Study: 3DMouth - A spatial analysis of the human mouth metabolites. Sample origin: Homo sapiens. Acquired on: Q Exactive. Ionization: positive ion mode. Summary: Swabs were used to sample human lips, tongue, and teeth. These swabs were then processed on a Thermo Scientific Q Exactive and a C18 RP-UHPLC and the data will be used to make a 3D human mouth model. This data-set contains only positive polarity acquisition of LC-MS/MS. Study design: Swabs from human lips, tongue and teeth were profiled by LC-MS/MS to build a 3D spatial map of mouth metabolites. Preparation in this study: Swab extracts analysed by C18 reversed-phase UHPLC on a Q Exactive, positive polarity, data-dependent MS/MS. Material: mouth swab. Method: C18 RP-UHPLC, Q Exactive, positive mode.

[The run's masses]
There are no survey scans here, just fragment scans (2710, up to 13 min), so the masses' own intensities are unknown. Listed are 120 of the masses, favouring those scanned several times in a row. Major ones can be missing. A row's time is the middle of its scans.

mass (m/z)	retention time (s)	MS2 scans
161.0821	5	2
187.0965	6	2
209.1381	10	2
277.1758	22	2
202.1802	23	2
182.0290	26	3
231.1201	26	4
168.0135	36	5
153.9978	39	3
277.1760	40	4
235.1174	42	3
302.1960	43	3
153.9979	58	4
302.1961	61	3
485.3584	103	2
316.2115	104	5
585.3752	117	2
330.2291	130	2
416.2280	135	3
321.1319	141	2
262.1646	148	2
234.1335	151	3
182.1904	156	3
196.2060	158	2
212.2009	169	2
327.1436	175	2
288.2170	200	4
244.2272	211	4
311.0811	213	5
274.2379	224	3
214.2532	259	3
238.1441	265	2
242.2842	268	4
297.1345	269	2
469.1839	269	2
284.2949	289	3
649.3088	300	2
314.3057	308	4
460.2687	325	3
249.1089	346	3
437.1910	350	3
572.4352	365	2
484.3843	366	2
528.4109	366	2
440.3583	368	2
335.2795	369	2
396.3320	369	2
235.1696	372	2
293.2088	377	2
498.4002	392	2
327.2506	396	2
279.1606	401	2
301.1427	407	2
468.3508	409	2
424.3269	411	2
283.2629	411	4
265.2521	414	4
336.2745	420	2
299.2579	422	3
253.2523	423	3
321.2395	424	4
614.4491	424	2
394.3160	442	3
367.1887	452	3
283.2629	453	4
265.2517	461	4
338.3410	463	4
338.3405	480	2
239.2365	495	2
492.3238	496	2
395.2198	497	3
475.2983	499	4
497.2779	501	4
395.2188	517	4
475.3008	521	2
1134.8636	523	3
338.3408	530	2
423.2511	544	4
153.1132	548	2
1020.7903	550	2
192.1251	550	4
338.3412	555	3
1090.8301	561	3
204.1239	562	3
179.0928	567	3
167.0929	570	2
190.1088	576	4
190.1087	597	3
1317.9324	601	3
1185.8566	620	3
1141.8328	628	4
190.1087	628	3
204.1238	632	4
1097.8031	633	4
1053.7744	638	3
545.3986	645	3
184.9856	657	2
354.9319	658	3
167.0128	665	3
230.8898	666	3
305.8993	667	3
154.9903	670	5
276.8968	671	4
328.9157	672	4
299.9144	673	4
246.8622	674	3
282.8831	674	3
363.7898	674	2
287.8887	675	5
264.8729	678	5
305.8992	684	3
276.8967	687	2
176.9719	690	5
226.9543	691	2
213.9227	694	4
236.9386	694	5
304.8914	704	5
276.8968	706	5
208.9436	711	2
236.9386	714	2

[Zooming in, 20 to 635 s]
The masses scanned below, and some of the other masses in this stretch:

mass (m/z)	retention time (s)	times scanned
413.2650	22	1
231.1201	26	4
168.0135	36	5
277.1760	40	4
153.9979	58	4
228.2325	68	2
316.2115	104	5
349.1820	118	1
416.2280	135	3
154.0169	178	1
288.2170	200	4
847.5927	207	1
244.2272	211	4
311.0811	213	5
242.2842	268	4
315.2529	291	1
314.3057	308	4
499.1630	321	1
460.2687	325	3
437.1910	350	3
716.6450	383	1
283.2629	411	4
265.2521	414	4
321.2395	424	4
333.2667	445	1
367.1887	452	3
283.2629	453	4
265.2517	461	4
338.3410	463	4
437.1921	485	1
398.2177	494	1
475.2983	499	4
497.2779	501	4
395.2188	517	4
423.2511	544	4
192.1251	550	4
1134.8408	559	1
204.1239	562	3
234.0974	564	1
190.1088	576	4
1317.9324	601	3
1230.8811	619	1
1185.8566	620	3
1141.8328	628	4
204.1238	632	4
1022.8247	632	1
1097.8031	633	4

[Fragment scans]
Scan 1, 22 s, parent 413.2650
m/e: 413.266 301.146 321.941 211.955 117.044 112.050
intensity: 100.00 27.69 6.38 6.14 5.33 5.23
Best ion formula, uncertain: C24H38NaO4+. A better scan would help confirm this.

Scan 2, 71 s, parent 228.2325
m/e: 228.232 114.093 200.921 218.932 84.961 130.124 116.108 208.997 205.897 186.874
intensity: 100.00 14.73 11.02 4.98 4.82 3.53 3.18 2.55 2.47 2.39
Best ion formula, uncertain: C14H30NO+. A better scan would help confirm this.

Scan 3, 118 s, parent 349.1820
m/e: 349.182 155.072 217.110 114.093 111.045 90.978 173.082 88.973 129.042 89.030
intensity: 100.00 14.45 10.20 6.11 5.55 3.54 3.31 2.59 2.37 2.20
Small ions: 155.072 C8H11O3+, 114.093 C6H12NO+, 111.045 C6H7O2+. Formula: undetermined. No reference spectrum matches.

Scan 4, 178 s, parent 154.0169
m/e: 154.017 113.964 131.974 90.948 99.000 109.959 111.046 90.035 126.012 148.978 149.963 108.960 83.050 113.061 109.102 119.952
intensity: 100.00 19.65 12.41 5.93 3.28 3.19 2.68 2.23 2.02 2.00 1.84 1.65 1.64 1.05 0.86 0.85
C6H5ClN3+; most likely C6H4ClN3 as [M+H]+. No structure assigned.

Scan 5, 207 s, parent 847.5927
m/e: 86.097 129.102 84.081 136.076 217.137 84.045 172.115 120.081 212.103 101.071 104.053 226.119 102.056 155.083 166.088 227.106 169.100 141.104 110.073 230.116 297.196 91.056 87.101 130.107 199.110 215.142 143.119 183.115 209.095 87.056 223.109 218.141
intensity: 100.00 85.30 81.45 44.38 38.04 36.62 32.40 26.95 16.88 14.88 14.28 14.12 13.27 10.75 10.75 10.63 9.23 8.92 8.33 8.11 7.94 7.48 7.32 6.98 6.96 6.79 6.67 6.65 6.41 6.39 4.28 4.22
Small ions: 166.088 C9H12NO2+, 143.119 C7H15N2O+, 120.081 C8H10N+, 102.056 C4H8NO2+, 101.071 C4H9N2O+, 91.056 C7H7+, 87.056 C3H7N2O+, 86.097 C5H12N+, 84.081 C5H10N+, 84.045 C4H6NO+. Formula: undetermined. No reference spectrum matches.

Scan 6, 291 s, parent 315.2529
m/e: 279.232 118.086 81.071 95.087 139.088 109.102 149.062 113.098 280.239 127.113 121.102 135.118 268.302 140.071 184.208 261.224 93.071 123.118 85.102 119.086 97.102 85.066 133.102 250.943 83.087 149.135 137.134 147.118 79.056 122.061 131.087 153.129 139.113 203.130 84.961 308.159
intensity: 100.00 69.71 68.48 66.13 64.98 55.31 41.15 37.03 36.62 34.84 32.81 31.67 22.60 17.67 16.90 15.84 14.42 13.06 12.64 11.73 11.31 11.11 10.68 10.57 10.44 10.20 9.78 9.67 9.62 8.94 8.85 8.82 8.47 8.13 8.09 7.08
C18H35O4+; most likely C18H34O4 as [M+H]+. No structure assigned. (p = 0.81).
Annotated peaks: 79.056 = C6H7+; 81.071 = C6H9+; 83.087 = C6H11+; 85.066 = C5H9O+; 85.102 = C6H13+; 93.071 = C7H9+; 95.087 = C7H11+; 97.102 = C7H13+; 109.102 = C8H13+; 119.086 = C9H11+; 121.102 = C9H13+; 123.118 = C9H15+ (loss of C9H20O4); 127.113 = C8H15O+ (loss of C10H20O3); 133.102 = C10H13+; 135.118 = C10H15+; 137.134 = C10H17+ (loss of C8H18O4); 139.113 = C9H15O+ (loss of C9H20O3); 147.118 = C11H15+; 153.129 = C10H17O+ (loss of C8H18O3); 203.130 = C10H19O4+ (loss of C8H16); 261.224 = C18H29O+ (loss of 3 H2O); 279.232 = C18H31O2+ (loss of 2 H2O)

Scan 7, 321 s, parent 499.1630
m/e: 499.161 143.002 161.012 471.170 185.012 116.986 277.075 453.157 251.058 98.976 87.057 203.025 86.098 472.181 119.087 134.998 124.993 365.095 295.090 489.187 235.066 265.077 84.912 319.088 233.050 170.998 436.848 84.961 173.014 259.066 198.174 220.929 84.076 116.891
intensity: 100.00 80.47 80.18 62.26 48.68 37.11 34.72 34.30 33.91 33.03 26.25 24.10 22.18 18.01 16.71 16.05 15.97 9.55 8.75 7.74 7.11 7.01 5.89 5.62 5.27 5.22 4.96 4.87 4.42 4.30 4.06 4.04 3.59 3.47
Precursor loses CO to 471.170, CH2O2 to 453.157. Small ions: 119.087 C9H11+, 87.057 C3H7N2O+. Formula: undetermined. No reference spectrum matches.

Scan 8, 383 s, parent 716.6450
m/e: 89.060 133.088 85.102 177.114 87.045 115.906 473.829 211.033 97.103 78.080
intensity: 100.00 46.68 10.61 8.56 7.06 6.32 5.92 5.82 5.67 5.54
Small ions: 89.060 C4H9O2+, 87.045 C4H7O2+, 85.102 C6H13+. Formula: undetermined. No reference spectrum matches.

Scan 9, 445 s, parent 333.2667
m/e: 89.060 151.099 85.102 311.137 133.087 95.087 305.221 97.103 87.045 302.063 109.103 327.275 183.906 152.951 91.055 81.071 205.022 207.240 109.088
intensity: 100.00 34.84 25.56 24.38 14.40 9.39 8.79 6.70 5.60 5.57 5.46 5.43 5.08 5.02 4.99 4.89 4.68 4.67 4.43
Small ions: 95.087 C7H11+, 89.060 C4H9O2+, 87.045 C4H7O2+, 85.102 C6H13+. Formula: undetermined. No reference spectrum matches.

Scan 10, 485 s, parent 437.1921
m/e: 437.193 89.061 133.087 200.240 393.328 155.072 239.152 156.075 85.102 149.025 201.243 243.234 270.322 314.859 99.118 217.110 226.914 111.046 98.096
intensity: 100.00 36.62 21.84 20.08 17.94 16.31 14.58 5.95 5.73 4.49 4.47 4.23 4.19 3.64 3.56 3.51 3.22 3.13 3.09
Small ions: 133.087 C6H13O3+, 99.118 C7H15+, 98.096 C6H12N+, 89.061 C4H9O2+, 85.102 C6H13+. Formula: undetermined. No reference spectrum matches.

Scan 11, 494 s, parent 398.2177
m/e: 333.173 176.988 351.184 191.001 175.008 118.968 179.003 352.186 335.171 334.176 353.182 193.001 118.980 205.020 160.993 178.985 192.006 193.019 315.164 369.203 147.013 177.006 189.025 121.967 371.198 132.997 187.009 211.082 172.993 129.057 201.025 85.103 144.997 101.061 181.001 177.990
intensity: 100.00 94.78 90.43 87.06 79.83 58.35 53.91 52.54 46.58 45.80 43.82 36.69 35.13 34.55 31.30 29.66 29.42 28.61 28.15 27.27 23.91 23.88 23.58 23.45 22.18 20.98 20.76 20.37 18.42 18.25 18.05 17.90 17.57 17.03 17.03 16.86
Small ions: 101.061 C5H9O2+, 85.103 C6H13+. Formula: undetermined. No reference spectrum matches.

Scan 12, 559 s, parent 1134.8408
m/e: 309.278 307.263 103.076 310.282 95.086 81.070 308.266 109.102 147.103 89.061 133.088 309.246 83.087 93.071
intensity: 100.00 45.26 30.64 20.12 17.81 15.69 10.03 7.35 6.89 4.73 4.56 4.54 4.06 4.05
Small ions: 109.102 C8H13+, 95.086 C7H11+, 81.070 C6H9+. Formula: undetermined. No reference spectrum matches.

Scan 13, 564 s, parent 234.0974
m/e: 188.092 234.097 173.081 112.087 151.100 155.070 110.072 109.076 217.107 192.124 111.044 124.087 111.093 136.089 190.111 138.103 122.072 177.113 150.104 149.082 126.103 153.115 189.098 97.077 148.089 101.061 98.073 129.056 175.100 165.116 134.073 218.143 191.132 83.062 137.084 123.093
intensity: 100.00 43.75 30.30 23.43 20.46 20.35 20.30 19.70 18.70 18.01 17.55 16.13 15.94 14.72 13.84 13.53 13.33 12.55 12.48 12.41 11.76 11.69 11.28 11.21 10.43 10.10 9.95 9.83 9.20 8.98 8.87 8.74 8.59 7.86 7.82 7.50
Precursor loses CH2O2 to 188.092. Formula candidates: C9H16NO6+ 0.53. If right, neutral C9H15NO6, [M+H]+. If C9H16NO6+: assigned product ions: 188.092 C8H14NO4+, 173.081 C8H13O4+, 155.070 C8H11O3+, 149.082 C6H13O4+, 129.056 C6H9O3+, 111.044 C6H7O2+, 101.061 C5H9O2+. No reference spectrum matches.

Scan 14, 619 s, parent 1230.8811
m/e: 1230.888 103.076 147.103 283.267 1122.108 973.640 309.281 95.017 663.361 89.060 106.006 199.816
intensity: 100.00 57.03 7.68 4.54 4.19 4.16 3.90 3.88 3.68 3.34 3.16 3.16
Small ions: 147.103 C7H15O3+, 89.060 C4H9O2+. Formula: undetermined. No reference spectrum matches.

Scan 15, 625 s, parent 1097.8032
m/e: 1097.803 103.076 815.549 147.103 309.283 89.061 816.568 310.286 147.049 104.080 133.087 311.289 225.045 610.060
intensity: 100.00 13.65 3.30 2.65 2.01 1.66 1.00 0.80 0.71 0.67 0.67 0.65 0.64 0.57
Small ions: 147.103 C7H15O3+, 89.061 C4H9O2+. Formula: undetermined. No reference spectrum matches.

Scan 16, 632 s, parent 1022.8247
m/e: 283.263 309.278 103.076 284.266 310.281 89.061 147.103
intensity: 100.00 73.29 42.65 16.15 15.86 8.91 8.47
Small ions: 147.103 C7H15O3+, 89.061 C4H9O2+. Formula: undetermined. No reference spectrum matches.

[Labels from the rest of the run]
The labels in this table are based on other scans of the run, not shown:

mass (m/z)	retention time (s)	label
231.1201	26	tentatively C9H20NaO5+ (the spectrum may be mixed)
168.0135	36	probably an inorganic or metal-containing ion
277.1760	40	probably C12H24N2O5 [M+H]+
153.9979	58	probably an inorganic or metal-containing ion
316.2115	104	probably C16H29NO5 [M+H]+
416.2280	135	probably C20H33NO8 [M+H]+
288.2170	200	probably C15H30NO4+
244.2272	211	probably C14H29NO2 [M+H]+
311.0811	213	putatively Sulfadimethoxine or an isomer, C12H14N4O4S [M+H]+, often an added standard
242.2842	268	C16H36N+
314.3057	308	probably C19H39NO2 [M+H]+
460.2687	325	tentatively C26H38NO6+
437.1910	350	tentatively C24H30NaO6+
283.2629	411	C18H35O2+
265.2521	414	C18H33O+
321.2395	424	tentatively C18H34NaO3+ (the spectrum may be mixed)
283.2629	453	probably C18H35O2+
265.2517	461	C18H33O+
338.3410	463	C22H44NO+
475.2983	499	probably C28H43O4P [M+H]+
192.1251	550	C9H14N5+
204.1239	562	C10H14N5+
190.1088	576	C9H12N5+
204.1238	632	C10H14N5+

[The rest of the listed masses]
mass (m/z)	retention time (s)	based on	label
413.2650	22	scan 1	tentatively C24H38NaO4+
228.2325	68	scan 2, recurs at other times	tentatively C14H30NO+ (perhaps background, or a peak's tail)
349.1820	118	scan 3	unlabelled
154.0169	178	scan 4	probably C6H4ClN3 [M+H]+
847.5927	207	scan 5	unlabelled
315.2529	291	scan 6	probably C18H34O4 [M+H]+
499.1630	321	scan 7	unlabelled
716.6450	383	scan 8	unlabelled
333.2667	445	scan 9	unlabelled
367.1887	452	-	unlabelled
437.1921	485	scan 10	unlabelled
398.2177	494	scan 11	unlabelled
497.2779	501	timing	probably [M+Na]+ of the molecule that gives 475.2983 (C28H43O4P)
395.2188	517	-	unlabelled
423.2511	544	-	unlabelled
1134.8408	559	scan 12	unlabelled
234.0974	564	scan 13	unlabelled
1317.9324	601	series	likely an ethoxylated polymer, one of a series with steps of C2H4O
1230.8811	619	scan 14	unlabelled
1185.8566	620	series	likely an ethoxylated polymer, one of a series with steps of C2H4O
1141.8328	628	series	likely an ethoxylated polymer, one of a series with steps of C2H4O
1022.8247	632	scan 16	unlabelled
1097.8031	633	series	likely an ethoxylated polymer, one of a series with steps of C2H4O

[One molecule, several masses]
- At 499 s, 2 masses probably come from one molecule, C28H43O4P: 475.2983 [M+H]+ and 497.2779 [M+Na]+.